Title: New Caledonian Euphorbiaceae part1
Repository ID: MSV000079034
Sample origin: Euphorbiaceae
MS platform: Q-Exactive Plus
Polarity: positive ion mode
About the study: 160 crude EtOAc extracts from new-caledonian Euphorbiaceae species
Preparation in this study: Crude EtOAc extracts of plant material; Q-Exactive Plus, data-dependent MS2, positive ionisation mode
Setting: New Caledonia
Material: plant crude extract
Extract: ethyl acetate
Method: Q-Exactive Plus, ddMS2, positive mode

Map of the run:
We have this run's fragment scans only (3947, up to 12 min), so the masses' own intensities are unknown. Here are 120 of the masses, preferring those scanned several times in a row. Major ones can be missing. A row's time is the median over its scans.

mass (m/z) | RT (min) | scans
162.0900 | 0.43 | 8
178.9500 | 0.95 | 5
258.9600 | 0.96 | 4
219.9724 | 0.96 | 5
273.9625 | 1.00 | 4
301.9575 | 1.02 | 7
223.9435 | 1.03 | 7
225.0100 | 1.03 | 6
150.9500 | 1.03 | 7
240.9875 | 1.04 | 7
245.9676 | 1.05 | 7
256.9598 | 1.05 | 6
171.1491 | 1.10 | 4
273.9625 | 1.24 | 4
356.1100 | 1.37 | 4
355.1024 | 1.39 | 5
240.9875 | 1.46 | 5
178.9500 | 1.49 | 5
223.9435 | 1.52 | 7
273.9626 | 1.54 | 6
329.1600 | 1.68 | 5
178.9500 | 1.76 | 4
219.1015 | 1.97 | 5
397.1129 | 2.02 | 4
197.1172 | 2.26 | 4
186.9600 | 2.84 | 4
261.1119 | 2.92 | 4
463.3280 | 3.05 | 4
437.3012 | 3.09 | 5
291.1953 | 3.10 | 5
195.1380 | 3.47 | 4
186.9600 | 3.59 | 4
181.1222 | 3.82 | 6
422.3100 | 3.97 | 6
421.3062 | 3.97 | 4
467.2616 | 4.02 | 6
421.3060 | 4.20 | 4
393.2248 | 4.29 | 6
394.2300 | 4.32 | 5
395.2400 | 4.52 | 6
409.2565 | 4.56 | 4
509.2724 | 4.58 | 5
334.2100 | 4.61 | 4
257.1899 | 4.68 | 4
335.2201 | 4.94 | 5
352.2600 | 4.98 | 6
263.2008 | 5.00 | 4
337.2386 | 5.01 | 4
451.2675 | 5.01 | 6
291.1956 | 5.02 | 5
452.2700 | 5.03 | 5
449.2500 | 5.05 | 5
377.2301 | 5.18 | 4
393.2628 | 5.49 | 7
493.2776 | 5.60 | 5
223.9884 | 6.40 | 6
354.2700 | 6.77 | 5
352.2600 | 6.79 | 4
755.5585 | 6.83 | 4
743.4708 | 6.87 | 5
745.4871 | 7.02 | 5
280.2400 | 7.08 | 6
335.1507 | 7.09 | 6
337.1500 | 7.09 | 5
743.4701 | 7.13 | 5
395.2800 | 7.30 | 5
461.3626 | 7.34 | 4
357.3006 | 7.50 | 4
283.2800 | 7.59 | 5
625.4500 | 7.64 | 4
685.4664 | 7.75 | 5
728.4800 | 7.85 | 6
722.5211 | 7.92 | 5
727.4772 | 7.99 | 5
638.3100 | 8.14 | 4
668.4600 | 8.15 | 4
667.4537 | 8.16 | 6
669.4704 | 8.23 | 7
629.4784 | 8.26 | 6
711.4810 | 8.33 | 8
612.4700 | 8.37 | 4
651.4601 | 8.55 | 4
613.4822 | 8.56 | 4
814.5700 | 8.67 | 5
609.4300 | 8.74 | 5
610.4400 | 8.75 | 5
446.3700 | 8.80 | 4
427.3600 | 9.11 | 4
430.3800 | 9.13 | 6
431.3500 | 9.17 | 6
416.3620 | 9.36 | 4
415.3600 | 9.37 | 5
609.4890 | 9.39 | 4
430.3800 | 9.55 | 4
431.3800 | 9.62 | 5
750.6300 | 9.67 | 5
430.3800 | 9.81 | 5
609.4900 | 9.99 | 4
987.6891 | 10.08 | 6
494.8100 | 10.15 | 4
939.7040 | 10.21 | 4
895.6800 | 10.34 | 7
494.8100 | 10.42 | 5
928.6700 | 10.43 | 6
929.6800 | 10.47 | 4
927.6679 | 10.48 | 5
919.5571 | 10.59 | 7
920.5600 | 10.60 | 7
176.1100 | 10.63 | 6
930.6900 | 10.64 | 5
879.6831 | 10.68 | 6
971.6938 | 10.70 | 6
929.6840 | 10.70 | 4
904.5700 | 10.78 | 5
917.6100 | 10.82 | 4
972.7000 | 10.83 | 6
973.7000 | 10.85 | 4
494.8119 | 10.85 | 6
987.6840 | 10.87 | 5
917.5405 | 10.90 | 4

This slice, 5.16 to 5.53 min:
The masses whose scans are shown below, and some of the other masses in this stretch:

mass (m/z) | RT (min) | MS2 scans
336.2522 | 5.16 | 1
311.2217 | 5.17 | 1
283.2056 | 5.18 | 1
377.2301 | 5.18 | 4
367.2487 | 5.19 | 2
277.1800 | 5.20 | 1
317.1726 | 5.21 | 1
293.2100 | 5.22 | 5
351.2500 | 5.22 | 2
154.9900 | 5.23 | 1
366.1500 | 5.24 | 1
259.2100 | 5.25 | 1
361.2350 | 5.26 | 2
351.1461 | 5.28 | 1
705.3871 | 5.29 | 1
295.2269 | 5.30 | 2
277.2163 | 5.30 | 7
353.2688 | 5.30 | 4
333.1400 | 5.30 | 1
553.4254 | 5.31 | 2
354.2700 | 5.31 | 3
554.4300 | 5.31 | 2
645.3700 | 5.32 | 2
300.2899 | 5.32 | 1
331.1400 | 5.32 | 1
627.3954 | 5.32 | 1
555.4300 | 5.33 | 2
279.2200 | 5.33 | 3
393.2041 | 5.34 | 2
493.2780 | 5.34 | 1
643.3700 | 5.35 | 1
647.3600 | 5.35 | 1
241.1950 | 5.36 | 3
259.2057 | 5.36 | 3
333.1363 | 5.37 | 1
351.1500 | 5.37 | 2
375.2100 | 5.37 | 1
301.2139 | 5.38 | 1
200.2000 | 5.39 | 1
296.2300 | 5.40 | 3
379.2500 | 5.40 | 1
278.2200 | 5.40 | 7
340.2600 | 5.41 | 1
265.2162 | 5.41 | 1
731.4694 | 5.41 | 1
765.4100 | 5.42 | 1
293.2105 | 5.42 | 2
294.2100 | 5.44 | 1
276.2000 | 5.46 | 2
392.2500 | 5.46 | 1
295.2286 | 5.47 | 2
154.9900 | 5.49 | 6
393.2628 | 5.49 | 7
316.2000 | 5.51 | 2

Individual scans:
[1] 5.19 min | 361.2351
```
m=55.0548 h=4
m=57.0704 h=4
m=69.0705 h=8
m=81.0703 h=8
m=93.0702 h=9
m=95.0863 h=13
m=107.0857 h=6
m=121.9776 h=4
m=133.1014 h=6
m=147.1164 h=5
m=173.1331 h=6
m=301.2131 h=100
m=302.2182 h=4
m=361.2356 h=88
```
Low-mass fragments fit 107.0857 C8H11+, 95.0863 C7H11+, 93.0702 C7H9+, 81.0703 C6H9+, 69.0705 C5H9+. No formula scored well. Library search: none.

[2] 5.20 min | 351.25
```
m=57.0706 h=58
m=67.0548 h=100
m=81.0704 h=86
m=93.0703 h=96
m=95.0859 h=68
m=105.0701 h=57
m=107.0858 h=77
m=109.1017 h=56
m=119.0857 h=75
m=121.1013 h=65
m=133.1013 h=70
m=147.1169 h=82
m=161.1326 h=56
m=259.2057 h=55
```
Low-mass fragments fit 147.1169 C11H15+, 119.0857 C9H11+, 109.1017 C8H13+, 107.0858 C8H11+, 105.0701 C8H9+, 95.0859 C7H11+, 93.0703 C7H9+, 81.0704 C6H9+, 67.0548 C5H7+, 57.0706 C4H9+. No formula scored well. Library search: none.

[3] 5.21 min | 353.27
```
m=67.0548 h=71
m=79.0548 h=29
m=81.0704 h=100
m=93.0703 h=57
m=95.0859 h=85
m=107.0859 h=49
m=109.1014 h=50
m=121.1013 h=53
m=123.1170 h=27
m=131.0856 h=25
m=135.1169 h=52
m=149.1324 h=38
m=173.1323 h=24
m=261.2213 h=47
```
MG 18:3, C21H36O4, [M+H]+ (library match).
Annotated peaks: 67.0548 C5H7+ | 79.0548 C6H7+ | 81.0704 C6H9+ | 93.0703 C7H9+ | 95.0859 C7H11+ | 107.0859 C8H11+ | 109.1014 C8H13+ | 123.1170 C9H15+ | 131.0856 C10H11+ | 149.1324 C11H17+ | 173.1323 C13H17+ | 261.2213 C18H29O+ (C3H8O3 lost)

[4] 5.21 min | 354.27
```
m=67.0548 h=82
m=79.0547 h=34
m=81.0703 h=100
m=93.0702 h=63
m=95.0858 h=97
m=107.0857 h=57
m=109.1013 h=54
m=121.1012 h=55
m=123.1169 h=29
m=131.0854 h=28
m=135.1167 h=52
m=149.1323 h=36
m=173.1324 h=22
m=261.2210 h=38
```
Low-mass fragments fit 149.1323 C11H17+, 131.0854 C10H11+, 123.1169 C9H15+, 109.1013 C8H13+, 107.0857 C8H11+, 95.0858 C7H11+, 93.0702 C7H9+, 81.0703 C6H9+, 79.0547 C6H7+, 67.0548 C5H7+. No formula scored well. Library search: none.

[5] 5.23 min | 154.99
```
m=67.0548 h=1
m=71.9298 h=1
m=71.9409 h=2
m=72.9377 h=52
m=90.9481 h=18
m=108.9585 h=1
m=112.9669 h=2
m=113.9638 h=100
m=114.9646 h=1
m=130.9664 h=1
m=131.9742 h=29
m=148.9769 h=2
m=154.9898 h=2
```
Likely inorganic or metal-containing ion. Estimated probability 0.80.

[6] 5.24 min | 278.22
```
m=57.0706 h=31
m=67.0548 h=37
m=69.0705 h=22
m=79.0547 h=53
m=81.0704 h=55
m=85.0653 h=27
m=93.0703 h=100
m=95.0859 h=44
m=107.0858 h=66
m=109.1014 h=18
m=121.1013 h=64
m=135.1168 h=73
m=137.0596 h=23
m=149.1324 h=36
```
Ion formula probably C18H29O2+. The selected precursor is its M+1 isotope peak. Estimated probability 0.85.

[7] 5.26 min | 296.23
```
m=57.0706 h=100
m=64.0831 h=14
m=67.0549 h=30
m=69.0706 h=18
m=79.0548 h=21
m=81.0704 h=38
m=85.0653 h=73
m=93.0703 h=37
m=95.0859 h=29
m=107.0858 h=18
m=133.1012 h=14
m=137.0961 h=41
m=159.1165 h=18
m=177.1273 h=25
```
Ion formula C18H31O3+; adduct and structure open. The selected precursor is its M+1 isotope peak. Estimated probability 0.94.

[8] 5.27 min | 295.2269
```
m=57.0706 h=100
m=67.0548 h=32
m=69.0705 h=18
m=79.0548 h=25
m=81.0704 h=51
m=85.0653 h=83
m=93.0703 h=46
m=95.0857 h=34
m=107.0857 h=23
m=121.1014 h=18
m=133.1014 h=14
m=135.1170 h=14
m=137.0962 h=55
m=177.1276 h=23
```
[M+H]+ of C18H30O3. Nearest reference: FA 18:3;O; the fit is partial.
Annotated peaks: 57.0706 C4H9+ | 67.0548 C5H7+ | 69.0705 C5H9+ | 79.0548 C6H7+ | 81.0704 C6H9+ | 93.0703 C7H9+ | 95.0857 C7H11+ | 107.0857 C8H11+ | 137.0962 C9H13O+

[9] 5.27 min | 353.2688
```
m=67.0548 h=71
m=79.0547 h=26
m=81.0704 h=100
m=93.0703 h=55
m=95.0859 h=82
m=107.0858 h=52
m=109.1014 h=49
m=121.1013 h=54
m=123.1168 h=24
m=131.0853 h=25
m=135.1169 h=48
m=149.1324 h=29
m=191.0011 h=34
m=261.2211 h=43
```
[M+H]+ of MG 18:3, C21H36O4; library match, given at the level the spectrum supports.
Annotated peaks: 67.0548 C5H7+ | 79.0547 C6H7+ | 81.0704 C6H9+ | 93.0703 C7H9+ | 95.0859 C7H11+ | 107.0858 C8H11+ | 109.1014 C8H13+ | 123.1168 C9H15+ | 131.0853 C10H11+ | 149.1324 C11H17+ | 261.2211 C18H29O+ (C3H8O3 lost)

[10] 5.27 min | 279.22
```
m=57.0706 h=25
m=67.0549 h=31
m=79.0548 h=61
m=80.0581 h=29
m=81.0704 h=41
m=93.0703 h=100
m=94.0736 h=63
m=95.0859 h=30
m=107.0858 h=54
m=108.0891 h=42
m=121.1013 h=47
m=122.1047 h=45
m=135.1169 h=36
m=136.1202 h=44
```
Low-mass fragments fit 79.0548 C6H7+, 67.0549 C5H7+, 57.0706 C4H9+. No formula scored well. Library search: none.

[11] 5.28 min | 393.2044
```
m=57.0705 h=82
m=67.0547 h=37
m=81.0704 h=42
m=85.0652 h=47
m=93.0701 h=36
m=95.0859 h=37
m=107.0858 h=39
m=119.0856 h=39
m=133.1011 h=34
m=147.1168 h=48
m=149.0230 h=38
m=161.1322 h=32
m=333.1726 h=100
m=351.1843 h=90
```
Low-mass fragments fit 161.1322 C12H17+, 147.1168 C11H15+, 119.0856 C9H11+, 107.0858 C8H11+, 95.0859 C7H11+, 93.0701 C7H9+, 85.0652 C5H9O+, 81.0704 C6H9+, 67.0547 C5H7+, 57.0705 C4H9+. No formula scored well. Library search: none.

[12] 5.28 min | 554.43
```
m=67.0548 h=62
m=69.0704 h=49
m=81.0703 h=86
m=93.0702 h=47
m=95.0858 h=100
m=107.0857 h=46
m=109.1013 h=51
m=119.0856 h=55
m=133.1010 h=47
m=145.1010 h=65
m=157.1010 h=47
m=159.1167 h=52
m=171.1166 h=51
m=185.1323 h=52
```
Low-mass fragments fit 171.1166 C13H15+, 159.1167 C12H15+, 157.1010 C12H13+, 145.1010 C11H13+, 119.0856 C9H11+, 109.1013 C8H13+, 107.0857 C8H11+, 95.0858 C7H11+, 93.0702 C7H9+, 81.0703 C6H9+, 69.0704 C5H9+, 67.0548 C5H7+. No formula scored well. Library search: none.

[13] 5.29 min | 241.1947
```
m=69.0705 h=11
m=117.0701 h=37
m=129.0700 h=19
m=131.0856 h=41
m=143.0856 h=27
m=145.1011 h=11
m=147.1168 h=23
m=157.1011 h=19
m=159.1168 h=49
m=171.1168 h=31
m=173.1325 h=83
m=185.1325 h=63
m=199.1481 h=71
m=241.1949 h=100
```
Low-mass fragments fit 173.1325 C13H17+, 171.1168 C13H15+, 159.1168 C12H15+, 157.1011 C12H13+, 147.1168 C11H15+, 145.1011 C11H13+, 143.0856 C11H11+, 131.0856 C10H11+, 129.0700 C10H9+, 117.0701 C9H9+, 69.0705 C5H9+. No formula scored well. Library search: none.

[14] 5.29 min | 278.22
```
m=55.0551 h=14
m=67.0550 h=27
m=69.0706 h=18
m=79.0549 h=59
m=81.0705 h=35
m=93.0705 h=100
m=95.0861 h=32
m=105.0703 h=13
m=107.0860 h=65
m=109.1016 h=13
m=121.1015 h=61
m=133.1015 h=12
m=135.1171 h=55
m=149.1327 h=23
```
Ion formula C18H29O2+; adduct and structure open. The selected precursor is its M+1 isotope peak. Estimated probability 0.91.

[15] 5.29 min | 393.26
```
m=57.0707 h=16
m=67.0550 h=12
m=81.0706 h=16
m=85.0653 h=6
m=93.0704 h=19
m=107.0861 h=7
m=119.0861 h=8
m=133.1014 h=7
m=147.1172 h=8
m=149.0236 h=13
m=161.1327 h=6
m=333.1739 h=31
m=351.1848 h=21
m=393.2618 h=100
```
Low-mass fragments fit 161.1327 C12H17+, 147.1172 C11H15+, 119.0861 C9H11+, 107.0861 C8H11+, 93.0704 C7H9+, 85.0653 C5H9O+, 81.0706 C6H9+, 67.0550 C5H7+, 57.0707 C4H9+. No formula scored well. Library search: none.

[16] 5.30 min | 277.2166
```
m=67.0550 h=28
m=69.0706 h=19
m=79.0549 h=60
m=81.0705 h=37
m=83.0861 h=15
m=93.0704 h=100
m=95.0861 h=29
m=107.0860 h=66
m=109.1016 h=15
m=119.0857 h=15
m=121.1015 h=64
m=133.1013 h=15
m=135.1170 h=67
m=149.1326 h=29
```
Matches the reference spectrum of FA 18:3;O: C18H30O3, ion [M+H-H2O]+. Only the carbons, unsaturation and extra oxygens of the chain are known.
Annotated peaks: 67.0550 C5H7+ | 69.0706 C5H9+ | 79.0549 C6H7+ | 81.0705 C6H9+ | 83.0861 C6H11+ | 93.0704 C7H9+ | 95.0861 C7H11+ | 107.0860 C8H11+ | 109.1016 C8H13+ | 119.0857 C9H11+ | 149.1326 C11H17+

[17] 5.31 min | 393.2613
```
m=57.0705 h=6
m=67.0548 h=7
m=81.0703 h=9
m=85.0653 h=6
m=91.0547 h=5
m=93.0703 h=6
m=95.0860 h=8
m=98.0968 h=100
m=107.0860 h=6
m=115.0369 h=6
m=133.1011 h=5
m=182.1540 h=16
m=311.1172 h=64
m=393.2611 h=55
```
Low-mass fragments fit 107.0860 C8H11+, 98.0968 C6H12N+, 95.0860 C7H11+, 93.0703 C7H9+, 91.0547 C7H7+, 85.0653 C5H9O+, 81.0703 C6H9+, 67.0548 C5H7+, 57.0705 C4H9+. No formula scored well. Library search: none.

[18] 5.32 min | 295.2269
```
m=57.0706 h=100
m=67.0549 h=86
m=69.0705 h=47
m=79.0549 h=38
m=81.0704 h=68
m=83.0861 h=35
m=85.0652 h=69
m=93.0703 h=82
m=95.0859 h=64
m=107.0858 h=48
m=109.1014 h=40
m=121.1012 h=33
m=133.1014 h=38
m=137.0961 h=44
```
C18H30O3, [M+H]+: FA 18:3;O or an isomer (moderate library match).
Annotated peaks: 57.0706 C4H9+ | 67.0549 C5H7+ | 69.0705 C5H9+ | 79.0549 C6H7+ | 81.0704 C6H9+ | 83.0861 C6H11+ | 93.0703 C7H9+ | 95.0859 C7H11+ | 107.0858 C8H11+ | 109.1014 C8H13+ | 137.0961 C9H13O+

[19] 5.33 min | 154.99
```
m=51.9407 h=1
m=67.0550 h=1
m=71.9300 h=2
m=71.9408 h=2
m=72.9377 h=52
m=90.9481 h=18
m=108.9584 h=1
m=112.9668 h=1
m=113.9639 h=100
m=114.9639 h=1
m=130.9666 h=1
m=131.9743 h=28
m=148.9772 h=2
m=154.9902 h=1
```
Likely inorganic or metal-containing ion. Estimated probability 0.80.

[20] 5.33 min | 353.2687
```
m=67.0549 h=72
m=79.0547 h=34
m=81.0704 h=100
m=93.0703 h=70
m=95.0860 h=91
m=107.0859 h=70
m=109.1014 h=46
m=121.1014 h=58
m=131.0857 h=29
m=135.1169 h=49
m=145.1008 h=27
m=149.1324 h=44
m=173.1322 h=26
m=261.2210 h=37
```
[M+H]+ of MG 18:3, C21H36O4; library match, given at the level the spectrum supports.
Annotated peaks: 67.0549 C5H7+ | 79.0547 C6H7+ | 81.0704 C6H9+ | 93.0703 C7H9+ | 95.0860 C7H11+ | 107.0859 C8H11+ | 109.1014 C8H13+ | 131.0857 C10H11+ | 145.1008 C11H13+ | 149.1324 C11H17+ | 173.1322 C13H17+ | 261.2210 C18H29O+ (C3H8O3 lost)

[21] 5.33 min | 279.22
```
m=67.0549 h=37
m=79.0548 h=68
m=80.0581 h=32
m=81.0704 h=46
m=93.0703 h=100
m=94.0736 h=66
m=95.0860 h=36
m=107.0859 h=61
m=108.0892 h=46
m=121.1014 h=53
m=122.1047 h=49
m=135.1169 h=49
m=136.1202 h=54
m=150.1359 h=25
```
Low-mass fragments fit 79.0548 C6H7+, 67.0549 C5H7+. No formula scored well. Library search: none.

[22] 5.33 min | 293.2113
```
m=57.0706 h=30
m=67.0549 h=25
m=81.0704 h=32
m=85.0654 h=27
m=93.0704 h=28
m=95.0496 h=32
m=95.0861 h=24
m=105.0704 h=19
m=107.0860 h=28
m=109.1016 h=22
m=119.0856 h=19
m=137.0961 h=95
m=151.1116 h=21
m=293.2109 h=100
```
C18H30O4, seen as [M+H-H2O]+: FA 18:3;O2.
Annotated peaks: 67.0549 C5H7+ | 81.0704 C6H9+ | 85.0654 C5H9O+ | 93.0704 C7H9+ | 95.0496 C6H7O+ | 95.0861 C7H11+ | 105.0704 C8H9+ | 107.0860 C8H11+ | 109.1016 C8H13+ | 119.0856 C9H11+ | 137.0961 C9H13O+ | 151.1116 C10H15O+ | 293.2109 C18H29O3+ precursor

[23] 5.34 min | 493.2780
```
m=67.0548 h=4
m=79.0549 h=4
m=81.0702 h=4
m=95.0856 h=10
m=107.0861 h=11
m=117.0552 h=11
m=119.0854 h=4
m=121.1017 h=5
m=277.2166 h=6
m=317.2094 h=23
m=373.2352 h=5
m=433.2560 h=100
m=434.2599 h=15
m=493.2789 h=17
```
Low-mass fragments fit 117.0552 C5H9O3+, 107.0861 C8H11+, 95.0856 C7H11+. No formula scored well. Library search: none.

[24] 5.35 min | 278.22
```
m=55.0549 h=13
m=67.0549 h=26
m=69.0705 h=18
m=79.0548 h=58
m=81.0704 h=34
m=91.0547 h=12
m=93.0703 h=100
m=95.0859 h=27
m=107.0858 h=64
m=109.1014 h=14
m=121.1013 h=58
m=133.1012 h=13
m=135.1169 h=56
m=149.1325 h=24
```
Ion formula C18H29O2+; adduct and structure open. The selected precursor is its M+1 isotope peak. Estimated probability 0.97.

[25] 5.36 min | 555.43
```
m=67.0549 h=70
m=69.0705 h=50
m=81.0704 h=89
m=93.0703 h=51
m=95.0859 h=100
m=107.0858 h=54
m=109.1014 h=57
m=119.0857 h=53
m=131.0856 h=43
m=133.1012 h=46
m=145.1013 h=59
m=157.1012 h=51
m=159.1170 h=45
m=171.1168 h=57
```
Low-mass fragments fit 171.1168 C13H15+, 159.1170 C12H15+, 157.1012 C12H13+, 145.1013 C11H13+, 131.0856 C10H11+, 119.0857 C9H11+, 109.1014 C8H13+, 107.0858 C8H11+, 95.0859 C7H11+, 93.0703 C7H9+, 81.0704 C6H9+, 69.0705 C5H9+, 67.0549 C5H7+. No formula scored well. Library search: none.

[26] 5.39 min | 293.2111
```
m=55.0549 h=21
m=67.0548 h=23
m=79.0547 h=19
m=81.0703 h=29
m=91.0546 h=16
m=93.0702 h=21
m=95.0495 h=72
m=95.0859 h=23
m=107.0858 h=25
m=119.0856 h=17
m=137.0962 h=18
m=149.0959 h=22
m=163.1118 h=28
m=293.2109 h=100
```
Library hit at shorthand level: FA 18:3;O2 | C18H30O4 | [M+H-H2O]+.
Annotated peaks: 55.0549 C4H7+ | 67.0548 C5H7+ | 79.0547 C6H7+ | 81.0703 C6H9+ | 91.0546 C7H7+ | 93.0702 C7H9+ | 95.0495 C6H7O+ | 95.0859 C7H11+ | 107.0858 C8H11+ | 119.0856 C9H11+ | 137.0962 C9H13O+ | 149.0959 C10H13O+ | 163.1118 C11H15O+ | 293.2109 C18H29O3+ precursor

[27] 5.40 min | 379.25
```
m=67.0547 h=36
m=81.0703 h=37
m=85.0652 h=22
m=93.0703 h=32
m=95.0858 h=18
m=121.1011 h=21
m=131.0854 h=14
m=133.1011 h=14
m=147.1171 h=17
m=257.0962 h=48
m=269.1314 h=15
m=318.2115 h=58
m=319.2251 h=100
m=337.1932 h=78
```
Low-mass fragments fit 147.1171 C11H15+, 131.0854 C10H11+, 95.0858 C7H11+, 93.0703 C7H9+, 85.0652 C5H9O+, 81.0703 C6H9+, 67.0547 C5H7+. No formula scored well. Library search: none.

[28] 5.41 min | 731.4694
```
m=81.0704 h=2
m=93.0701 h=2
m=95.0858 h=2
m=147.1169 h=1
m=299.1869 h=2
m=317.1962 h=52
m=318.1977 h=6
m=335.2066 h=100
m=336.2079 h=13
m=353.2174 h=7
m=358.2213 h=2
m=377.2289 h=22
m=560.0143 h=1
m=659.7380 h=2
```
No formula scored well. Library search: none.

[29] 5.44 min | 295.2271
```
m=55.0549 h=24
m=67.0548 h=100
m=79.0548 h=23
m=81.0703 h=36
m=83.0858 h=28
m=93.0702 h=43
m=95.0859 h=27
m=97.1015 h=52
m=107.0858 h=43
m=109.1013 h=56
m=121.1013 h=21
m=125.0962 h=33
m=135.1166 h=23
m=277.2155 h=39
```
Level 3: C18H30O3 | [M+H]+ | FA 18:3;O or isomer.
Annotated peaks: 55.0549 C4H7+ | 67.0548 C5H7+ | 79.0548 C6H7+ | 81.0703 C6H9+ | 83.0858 C6H11+ | 93.0702 C7H9+ | 95.0859 C7H11+ | 97.1015 C7H13+ | 107.0858 C8H11+ | 109.1013 C8H13+ | 125.0962 C8H13O+ | 277.2155 C18H29O2+ (H2O lost)

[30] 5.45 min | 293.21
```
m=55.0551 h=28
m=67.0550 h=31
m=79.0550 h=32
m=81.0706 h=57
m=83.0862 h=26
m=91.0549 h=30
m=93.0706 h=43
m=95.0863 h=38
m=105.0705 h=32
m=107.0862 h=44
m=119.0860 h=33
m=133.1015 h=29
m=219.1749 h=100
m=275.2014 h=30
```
Level 4: C18H29O3+.
Annotated peaks: 55.0551 C4H7+ | 67.0550 C5H7+ | 79.0550 C6H7+ | 81.0706 C6H9+ | 83.0862 C6H11+ | 91.0549 C7H7+ | 93.0706 C7H9+ | 95.0863 C7H11+ | 105.0705 C8H9+ | 107.0862 C8H11+ | 119.0860 C9H11+ | 219.1749 C15H23O+ (C3H6O2 lost) | 275.2014 C18H27O2+ (H2O lost)

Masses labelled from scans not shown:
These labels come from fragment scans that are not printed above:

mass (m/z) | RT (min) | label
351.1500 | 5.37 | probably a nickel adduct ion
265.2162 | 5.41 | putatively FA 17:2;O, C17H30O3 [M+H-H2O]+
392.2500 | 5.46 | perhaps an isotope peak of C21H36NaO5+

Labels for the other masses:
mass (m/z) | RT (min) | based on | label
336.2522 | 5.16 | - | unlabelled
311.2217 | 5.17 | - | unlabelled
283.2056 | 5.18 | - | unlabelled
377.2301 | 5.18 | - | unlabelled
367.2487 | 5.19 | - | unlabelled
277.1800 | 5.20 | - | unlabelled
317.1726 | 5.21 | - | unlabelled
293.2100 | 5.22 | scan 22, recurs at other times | putatively FA 18:3;O2, C18H30O4 [M+H-H2O]+ (perhaps background, or a peak's tail)
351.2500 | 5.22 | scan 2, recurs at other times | unlabelled (perhaps background, or a peak's tail)
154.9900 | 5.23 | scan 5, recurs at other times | probably an inorganic or metal-containing ion (perhaps background, or a peak's tail)
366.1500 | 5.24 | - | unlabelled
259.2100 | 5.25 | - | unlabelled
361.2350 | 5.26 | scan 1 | unlabelled
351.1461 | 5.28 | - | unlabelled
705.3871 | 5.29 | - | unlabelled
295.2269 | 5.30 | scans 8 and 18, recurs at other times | tentatively FA 18:3;O or an isomer, C18H30O3 [M+H]+ (perhaps background, or a peak's tail)
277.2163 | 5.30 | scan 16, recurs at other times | putatively FA 18:3;O, C18H30O3 [M+H-H2O]+ (perhaps background, or a peak's tail)
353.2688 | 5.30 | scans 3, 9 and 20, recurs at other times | putatively MG 18:3, C21H36O4 [M+H]+ (perhaps background, or a peak's tail)
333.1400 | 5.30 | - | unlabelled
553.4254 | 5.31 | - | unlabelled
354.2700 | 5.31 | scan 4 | unlabelled
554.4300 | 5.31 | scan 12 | unlabelled
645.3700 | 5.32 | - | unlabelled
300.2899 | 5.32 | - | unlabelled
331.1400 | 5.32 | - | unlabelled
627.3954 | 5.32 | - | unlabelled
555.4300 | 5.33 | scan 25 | unlabelled
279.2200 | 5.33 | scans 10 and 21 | unlabelled
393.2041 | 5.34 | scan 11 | unlabelled
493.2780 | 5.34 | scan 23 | unlabelled
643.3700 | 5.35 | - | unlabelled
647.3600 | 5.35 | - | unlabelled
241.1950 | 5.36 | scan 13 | unlabelled
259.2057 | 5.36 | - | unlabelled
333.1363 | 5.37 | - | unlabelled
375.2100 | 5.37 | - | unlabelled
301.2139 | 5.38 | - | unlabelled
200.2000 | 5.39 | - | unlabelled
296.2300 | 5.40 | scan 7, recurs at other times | perhaps an isotope peak of C18H31O3+ (perhaps background, or a peak's tail)
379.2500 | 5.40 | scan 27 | unlabelled
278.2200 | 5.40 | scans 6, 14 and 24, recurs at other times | perhaps an isotope peak of C18H29O2+ (perhaps background, or a peak's tail)
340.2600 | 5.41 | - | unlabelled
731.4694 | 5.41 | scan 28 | unlabelled
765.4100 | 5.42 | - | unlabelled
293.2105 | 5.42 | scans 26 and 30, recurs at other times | putatively FA 18:3;O2, C18H30O4 [M+H-H2O]+ (perhaps background, or a peak's tail)
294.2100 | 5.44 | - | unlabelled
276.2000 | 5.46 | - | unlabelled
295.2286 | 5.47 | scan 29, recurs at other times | tentatively FA 18:3;O or an isomer, C18H30O3 [M+H]+ (perhaps background, or a peak's tail)
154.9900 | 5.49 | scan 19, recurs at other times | probably an inorganic or metal-containing ion (perhaps background, or a peak's tail)
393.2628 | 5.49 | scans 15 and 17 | unlabelled
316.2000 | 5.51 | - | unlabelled